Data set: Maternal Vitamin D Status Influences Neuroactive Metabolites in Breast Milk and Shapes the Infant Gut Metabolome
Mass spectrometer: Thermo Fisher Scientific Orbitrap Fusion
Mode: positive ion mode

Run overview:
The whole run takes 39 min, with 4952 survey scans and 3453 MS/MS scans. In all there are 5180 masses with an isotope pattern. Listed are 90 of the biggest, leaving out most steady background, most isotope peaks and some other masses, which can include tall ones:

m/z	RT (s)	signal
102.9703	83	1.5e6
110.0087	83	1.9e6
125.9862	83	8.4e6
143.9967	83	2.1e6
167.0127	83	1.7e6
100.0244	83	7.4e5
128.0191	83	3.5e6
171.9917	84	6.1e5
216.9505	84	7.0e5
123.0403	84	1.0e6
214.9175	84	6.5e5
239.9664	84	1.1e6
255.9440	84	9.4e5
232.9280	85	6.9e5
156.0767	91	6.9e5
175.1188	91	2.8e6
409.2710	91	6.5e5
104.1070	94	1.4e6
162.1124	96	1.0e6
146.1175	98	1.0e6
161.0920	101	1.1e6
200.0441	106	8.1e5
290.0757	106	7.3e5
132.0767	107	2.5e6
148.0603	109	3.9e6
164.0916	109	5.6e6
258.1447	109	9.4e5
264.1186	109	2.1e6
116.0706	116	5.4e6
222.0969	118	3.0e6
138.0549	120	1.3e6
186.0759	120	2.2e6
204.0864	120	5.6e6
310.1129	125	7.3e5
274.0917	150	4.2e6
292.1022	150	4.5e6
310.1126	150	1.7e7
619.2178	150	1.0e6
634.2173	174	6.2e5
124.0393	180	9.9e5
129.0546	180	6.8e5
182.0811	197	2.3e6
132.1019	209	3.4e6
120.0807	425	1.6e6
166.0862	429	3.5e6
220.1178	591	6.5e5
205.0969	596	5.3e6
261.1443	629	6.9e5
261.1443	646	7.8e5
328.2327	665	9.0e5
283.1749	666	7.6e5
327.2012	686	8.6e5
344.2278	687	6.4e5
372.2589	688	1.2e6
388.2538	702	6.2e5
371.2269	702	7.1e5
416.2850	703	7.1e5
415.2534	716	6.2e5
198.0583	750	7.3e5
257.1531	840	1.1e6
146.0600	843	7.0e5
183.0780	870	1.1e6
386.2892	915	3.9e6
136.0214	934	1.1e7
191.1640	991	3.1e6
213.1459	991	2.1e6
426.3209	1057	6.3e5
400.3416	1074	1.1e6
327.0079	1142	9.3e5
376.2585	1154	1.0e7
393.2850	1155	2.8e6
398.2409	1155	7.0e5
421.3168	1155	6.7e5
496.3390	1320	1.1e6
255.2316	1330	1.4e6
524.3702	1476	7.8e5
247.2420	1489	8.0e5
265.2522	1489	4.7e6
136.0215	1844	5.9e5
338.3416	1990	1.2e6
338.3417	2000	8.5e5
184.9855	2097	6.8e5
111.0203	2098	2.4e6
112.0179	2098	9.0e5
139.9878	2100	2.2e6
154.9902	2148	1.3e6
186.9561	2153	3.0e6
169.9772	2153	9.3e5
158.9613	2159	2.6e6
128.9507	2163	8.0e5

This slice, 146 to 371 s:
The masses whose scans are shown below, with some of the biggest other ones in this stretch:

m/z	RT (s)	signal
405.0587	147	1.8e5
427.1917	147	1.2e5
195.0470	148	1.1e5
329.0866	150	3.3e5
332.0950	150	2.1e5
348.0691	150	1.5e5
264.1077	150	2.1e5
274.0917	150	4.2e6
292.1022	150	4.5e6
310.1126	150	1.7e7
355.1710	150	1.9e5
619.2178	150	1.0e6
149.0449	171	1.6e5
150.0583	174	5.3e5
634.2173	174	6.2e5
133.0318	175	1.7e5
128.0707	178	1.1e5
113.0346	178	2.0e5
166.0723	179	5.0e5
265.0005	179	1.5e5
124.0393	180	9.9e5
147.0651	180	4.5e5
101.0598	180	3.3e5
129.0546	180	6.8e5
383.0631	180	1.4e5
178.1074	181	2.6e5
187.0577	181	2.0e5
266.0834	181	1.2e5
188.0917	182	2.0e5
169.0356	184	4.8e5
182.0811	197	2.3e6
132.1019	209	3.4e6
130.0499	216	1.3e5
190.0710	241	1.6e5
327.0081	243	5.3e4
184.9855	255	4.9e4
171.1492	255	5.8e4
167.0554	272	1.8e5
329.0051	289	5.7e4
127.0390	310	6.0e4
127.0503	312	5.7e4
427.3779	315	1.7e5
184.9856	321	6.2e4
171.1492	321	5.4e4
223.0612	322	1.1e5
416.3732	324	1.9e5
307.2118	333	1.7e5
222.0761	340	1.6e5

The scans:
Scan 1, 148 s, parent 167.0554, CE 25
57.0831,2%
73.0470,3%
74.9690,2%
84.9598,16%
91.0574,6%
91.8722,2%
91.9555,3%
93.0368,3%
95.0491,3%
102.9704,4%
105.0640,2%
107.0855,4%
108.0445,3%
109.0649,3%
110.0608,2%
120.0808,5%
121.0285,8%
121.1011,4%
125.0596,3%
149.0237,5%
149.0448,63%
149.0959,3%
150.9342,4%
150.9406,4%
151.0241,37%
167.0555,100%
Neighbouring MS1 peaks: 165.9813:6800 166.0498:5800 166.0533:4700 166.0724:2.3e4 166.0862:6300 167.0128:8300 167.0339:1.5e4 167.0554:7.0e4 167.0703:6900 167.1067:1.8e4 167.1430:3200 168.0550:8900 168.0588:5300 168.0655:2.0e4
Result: Reads as siloxane background ion. (p = 0.95)

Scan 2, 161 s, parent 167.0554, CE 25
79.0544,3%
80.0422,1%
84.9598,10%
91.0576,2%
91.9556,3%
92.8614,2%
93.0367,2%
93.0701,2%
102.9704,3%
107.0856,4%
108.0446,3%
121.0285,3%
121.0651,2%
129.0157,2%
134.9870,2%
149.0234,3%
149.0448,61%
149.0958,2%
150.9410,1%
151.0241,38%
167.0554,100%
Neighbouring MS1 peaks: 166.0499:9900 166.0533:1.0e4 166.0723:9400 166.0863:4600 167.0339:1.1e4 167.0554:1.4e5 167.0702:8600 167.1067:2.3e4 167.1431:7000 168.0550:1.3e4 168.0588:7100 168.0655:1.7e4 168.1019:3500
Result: Reads as siloxane background ion. (p = 0.95)

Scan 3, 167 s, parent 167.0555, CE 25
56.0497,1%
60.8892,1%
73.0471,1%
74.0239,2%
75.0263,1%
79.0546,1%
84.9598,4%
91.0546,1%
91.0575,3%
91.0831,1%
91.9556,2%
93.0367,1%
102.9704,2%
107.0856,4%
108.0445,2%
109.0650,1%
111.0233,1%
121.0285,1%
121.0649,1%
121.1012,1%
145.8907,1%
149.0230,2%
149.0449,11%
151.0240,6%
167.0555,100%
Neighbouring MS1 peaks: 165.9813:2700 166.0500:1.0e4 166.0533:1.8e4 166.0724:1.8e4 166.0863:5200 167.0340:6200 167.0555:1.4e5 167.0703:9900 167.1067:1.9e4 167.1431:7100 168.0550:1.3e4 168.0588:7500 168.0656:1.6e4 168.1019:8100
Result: Reads as siloxane background ion. (p = 0.95)

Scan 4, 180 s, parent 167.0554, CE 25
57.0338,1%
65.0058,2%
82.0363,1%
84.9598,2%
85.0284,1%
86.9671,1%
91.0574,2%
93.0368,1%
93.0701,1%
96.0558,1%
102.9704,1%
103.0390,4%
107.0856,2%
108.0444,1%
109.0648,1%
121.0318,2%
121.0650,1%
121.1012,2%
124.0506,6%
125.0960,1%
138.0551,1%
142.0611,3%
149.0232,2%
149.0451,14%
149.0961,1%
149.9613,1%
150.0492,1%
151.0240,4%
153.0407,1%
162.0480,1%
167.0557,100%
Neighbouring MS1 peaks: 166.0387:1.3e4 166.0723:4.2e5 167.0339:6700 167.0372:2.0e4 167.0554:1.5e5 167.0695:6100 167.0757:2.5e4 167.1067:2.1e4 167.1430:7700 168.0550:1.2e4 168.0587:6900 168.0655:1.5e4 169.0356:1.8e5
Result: Reads as siloxane background ion. A better scan would help confirm this. (p = 0.93)

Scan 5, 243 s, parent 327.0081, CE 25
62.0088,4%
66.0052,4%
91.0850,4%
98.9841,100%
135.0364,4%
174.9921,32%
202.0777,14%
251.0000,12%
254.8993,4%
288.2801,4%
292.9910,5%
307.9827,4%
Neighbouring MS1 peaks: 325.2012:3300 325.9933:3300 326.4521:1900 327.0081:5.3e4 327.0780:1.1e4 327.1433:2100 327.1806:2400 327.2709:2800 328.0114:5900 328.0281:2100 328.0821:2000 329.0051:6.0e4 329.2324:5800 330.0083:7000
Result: Tentative composition C9H19Cl3O4P+. (p = 0.80).
Chance of each structure for C9H18Cl3O4P [M+H]+:
  0.21 Tris(2-chloropropyl) phosphate, CC(Cl)COP(=O)(OCC(C)Cl)OCC(C)Cl
  0.17 Tris(1-chloro-2-propyl)phosphate, CC(CCl)OP(=O)(OC(C)CCl)OC(C)CCl
  0.06 bis(1-chloropropan-2-yl) 2-chloropropyl phosphate, CC(Cl)COP(=O)(OC(C)CCl)OC(C)CCl
  0.04 1-chloropropan-2-yl bis(2-chloropropyl) phosphate, CC(Cl)COP(=O)(OCC(C)Cl)OC(C)CCl
  0.04 Tris(3-chloropropyl) phosphate, O=P(OCCCCl)(OCCCCl)OCCCCl
  0.48 other

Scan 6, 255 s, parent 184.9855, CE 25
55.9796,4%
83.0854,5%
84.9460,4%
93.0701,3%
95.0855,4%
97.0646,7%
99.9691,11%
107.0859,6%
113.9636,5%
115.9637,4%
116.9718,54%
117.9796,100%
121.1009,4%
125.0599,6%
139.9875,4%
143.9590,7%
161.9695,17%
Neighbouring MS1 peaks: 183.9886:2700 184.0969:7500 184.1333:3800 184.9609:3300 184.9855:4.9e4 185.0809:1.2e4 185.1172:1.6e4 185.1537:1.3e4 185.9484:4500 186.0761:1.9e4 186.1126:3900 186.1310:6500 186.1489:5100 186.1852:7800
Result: Reads as inorganic or metal-containing ion. (p = 0.80)

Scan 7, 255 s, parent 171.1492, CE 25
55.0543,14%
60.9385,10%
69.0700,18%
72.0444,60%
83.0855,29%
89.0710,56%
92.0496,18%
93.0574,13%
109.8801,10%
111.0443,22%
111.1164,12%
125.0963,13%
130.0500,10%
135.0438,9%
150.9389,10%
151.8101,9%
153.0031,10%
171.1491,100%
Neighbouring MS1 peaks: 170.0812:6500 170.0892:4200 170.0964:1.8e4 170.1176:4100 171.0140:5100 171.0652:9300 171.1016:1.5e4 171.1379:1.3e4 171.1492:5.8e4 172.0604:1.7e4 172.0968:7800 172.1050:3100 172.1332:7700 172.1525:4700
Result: Ion C9H19N2O+, likely [M+H]+ of C9H18N2O; structure open. (p = 0.80).
Peaks:
  171.1491 = C9H19N2O+ precursor
  125.0963 = C8H13O+ (CH6N2 lost)
  111.1164 = C8H15+ (CH4N2O lost)
  93.0574 = C6H7N+•
  92.0496 = C6H6N+
  89.0710 = C3H9N2O+ (C6H10 lost)
  83.0855 = C6H11+ (C3H8N2O lost)
  72.0444 = C3H6NO+ (C6H13N lost)
  69.0700 = C5H9+ (C4H10N2O lost)
  55.0543 = C4H7+ (C5H12N2O lost)

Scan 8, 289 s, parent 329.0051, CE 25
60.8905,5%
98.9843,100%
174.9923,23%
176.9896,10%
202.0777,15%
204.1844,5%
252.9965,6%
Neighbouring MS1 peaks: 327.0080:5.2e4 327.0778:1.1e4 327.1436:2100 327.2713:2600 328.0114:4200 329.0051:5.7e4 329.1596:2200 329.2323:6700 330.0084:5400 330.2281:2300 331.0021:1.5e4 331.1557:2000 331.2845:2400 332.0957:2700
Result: Tentative composition C9H19Cl3O4P+. What was isolated is the M+2 isotope of that ion.

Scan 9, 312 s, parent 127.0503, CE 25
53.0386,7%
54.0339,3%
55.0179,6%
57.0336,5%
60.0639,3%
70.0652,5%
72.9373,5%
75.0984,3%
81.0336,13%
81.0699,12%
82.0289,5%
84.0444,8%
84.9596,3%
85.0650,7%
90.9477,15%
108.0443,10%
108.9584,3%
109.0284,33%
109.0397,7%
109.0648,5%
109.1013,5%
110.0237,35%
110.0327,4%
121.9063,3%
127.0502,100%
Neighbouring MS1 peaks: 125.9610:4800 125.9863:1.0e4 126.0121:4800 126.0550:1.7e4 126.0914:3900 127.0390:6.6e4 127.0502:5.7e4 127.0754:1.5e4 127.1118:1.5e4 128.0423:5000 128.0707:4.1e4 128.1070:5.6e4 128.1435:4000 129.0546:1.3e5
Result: Tentatively Thymine, Cc1cnc(O)nc1O or a related isomer (C5H6N2O2, [M+H]+). The spectrum may be mixed.

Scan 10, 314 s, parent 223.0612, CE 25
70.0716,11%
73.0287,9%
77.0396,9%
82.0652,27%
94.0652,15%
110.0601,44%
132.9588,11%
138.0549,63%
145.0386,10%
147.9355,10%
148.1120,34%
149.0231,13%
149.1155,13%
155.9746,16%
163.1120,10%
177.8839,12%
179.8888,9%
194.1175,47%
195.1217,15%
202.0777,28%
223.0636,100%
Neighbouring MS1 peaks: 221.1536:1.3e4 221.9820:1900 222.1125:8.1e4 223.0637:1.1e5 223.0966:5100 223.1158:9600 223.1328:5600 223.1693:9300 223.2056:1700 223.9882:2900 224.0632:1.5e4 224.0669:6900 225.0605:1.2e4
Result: By mass alone: 94.0652 C6H8N+, 82.0652 C5H8N+, 73.0287 C3H5O2+.

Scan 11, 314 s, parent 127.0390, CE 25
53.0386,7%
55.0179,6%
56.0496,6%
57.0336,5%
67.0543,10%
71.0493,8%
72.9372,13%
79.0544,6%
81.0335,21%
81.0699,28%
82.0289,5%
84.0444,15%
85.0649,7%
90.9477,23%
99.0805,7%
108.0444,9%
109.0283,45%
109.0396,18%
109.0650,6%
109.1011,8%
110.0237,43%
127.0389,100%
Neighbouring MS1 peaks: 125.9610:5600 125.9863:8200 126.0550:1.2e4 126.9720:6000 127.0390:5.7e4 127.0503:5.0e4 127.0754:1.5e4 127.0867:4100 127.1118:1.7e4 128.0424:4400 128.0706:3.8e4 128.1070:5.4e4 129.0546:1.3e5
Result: Tentative composition C6H7O3+. The spectrum may be mixed.

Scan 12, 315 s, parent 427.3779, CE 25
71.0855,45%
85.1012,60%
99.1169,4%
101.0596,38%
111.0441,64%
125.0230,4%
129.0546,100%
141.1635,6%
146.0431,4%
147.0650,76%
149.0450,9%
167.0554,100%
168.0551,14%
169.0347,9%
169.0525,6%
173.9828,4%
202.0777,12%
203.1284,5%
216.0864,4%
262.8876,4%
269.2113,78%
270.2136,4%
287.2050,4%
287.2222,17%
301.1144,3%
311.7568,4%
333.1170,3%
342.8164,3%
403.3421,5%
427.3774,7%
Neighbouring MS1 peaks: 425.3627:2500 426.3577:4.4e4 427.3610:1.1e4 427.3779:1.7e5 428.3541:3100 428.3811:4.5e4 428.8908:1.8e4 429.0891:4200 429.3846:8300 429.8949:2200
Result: Ion C26H51O4+, likely [M+H]+ of C26H50O4; structure open. (p = 0.99). Likely class: Fatty Acyls.
Peaks:
  427.3774 = C26H51O4+ precursor
  287.2222 = C16H31O4+ (C10H20 lost)
  269.2113 = C16H29O3+ (C10H22O lost)
  203.1284 = C10H19O4+
  147.0650 = C6H11O4+
  141.1635 = C10H21+
  129.0546 = C6H9O3+
  111.0441 = C6H7O2+
  101.0596 = C5H9O2+
  85.1012 = C6H13+
  71.0855 = C5H11+
Chance of each structure for C26H50O4 [M+H]+:
  0.21 bis(8-methylnonyl) hexanedioate, CC(C)CCCCCCCOC(=O)CCCCC(=O)OCCCCCCCC(C)C
  0.05 didecyl hexanedioate, CCCCCCCCCCOC(=O)CCCCC(=O)OCCCCCCCCCC
  0.04 CC(C)CCCC(C)CCOC(=O)CCCCC(=O)OCCC(C)CCCC(C)C (in silico)
  0.04 bis(5-methyl-2-propan-2-ylhexyl) hexanedioate, CC(C)CCC(COC(=O)CCCCC(=O)OCC(CCC(C)C)C(C)C)C(C)C
  0.04 bis(2-ethyloctyl) hexanedioate, CCCCCCC(CC)COC(=O)CCCCC(=O)OCC(CC)CCCCCC
  0.62 other

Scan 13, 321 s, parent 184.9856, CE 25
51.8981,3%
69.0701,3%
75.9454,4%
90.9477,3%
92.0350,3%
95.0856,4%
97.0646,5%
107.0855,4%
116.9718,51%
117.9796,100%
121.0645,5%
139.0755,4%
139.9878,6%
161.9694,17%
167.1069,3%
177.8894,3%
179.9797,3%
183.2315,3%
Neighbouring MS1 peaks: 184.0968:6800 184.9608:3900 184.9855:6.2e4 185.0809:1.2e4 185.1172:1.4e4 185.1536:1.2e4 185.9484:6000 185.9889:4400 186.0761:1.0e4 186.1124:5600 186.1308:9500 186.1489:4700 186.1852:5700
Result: Reads as inorganic or metal-containing ion. (p = 0.80)

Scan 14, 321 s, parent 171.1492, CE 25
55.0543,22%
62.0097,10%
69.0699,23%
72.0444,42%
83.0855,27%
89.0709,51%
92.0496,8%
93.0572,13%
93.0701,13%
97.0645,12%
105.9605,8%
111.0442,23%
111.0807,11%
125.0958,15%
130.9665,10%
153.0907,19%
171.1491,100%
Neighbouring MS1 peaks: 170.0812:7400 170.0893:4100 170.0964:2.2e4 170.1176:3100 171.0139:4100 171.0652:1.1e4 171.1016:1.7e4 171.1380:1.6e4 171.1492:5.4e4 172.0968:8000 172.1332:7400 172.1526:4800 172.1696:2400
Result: Tentatively 3-Cyclohexyl-1,1-dimethylurea, CN(C)C(=O)NC1CCCCC1 or a related isomer (C9H18N2O, [M+H]+). (p = 0.62).
Peaks:
  171.1491 = C9H19N2O+ precursor
  125.0958 = C8H13O+ (CH6N2 lost)
  111.0807 = C7H11O+ (C2H8N2 lost)
  97.0645 = C6H9O+ (C3H10N2 lost)
  93.0701 = C7H9+
  93.0572 = C6H7N+•
  92.0496 = C6H6N+
  89.0709 = C3H9N2O+ (C6H10 lost)
  83.0855 = C6H11+ (C3H8N2O lost)
  72.0444 = C3H6NO+ (C6H13N lost)
  69.0699 = C5H9+ (C4H10N2O lost)
  55.0543 = C4H7+ (C5H12N2O lost)
Chance of each structure for C9H18N2O [M+H]+:
  0.49 3-Cyclohexyl-1,1-dimethylurea, CN(C)C(=O)NC1CCCCC1
  0.51 other

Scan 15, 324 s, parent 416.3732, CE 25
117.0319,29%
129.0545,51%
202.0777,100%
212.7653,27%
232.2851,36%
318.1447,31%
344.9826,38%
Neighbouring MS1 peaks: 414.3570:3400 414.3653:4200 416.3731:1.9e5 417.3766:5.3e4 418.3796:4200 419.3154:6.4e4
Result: Ion C24H50NO4+, likely [M+NH4]+ of C24H46O4; structure open.

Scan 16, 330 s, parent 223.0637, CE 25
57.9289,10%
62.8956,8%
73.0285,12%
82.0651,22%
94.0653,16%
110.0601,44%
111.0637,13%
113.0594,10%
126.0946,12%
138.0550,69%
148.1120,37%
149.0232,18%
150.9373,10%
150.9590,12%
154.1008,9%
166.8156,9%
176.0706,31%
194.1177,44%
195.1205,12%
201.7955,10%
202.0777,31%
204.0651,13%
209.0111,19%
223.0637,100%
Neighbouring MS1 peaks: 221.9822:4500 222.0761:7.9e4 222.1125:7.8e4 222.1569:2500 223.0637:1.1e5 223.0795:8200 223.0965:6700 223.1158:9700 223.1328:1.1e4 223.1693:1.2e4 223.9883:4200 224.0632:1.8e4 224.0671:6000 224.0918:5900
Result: By mass alone: 113.0594 C6H9O2+, 110.0601 C6H8NO+, 94.0653 C6H8N+, 82.0651 C5H8N+, 73.0285 C3H5O2+.

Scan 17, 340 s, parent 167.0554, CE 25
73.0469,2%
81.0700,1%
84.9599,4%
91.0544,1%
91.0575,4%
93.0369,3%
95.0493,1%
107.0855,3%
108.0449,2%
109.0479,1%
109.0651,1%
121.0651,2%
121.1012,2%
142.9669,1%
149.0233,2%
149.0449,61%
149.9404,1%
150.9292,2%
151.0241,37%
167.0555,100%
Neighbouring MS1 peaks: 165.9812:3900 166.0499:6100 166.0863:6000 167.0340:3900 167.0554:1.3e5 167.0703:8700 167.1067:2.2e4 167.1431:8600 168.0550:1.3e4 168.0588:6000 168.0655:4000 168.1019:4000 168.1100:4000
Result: Reads as siloxane background ion. A better scan would help confirm this. (p = 0.93)

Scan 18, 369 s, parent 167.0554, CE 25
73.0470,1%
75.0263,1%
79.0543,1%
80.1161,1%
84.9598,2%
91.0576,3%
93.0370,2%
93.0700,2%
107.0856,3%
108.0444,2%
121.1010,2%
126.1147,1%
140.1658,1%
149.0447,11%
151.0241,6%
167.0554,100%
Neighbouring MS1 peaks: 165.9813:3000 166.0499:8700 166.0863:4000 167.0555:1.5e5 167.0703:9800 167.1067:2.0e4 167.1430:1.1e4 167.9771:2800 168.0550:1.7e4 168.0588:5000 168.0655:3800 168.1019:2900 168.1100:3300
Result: Reads as siloxane background ion. (p = 0.95)

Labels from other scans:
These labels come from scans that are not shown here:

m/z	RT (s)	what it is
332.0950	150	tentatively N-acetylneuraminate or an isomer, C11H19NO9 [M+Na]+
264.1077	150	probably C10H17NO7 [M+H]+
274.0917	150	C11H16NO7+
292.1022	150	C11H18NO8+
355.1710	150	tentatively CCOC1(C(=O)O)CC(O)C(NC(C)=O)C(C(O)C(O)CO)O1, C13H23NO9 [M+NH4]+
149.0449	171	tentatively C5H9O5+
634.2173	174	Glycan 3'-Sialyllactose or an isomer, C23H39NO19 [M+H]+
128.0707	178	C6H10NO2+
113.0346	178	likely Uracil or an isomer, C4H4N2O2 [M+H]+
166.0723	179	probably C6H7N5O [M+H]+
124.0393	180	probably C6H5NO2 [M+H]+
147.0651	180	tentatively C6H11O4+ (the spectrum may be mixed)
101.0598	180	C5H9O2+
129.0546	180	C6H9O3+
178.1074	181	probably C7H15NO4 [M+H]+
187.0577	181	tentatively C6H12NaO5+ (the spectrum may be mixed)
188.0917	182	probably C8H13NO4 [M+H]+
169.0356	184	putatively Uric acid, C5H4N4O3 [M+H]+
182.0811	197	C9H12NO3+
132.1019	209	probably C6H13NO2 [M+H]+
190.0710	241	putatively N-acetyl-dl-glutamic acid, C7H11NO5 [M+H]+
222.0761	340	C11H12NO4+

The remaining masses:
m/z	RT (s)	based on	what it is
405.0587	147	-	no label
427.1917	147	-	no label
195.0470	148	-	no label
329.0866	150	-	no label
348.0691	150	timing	probably [M+K]+ of the molecule that gives 332.0950 (tentatively N-acetylneuraminate or an isomer)
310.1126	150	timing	probably [M+H]+ of the molecule that gives 332.0950 (tentatively N-acetylneuraminate or an isomer)
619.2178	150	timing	probably [2M+H]+ of the molecule that gives 332.0950 (tentatively N-acetylneuraminate or an isomer)
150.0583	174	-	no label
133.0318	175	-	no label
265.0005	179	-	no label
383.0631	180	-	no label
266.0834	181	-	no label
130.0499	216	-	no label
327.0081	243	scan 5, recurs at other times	tentatively C9H19Cl3O4P+ (perhaps background, or a peak's tail)
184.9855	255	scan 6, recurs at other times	probably an inorganic or metal-containing ion (perhaps background, or a peak's tail)
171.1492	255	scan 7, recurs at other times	probably C9H18N2O [M+H]+ (perhaps background, or a peak's tail)
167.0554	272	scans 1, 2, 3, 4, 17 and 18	probably a siloxane background ion
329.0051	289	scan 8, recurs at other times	perhaps an isotope peak of C9H19Cl3O4P+ (perhaps background, or a peak's tail)
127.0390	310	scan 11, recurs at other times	tentatively C6H7O3+ (the spectrum may be mixed) (perhaps background, or a peak's tail)
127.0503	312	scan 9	tentatively Thymine or an isomer, C5H6N2O2 [M+H]+ (the spectrum may be mixed)
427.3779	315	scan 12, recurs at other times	probably C26H50O4 [M+H]+ (perhaps background, or a peak's tail)
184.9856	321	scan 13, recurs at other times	probably an inorganic or metal-containing ion (perhaps background, or a peak's tail)
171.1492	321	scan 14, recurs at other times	tentatively 3-Cyclohexyl-1,1-dimethylurea or an isomer, C9H18N2O [M+H]+ (perhaps background, or a peak's tail)
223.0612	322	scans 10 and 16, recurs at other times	no label (perhaps background, or a peak's tail)
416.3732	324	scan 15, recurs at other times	probably C24H46O4 [M+NH4]+ (perhaps background, or a peak's tail)
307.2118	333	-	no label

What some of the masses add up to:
- At 150 s, 4 masses probably come from one molecule, tentatively N-acetylneuraminate or an isomer (C11H19NO9): 332.0950 [M+Na]+, 310.1126 [M+H]+, 348.0691 [M+K]+ and 619.2178 [2M+H]+.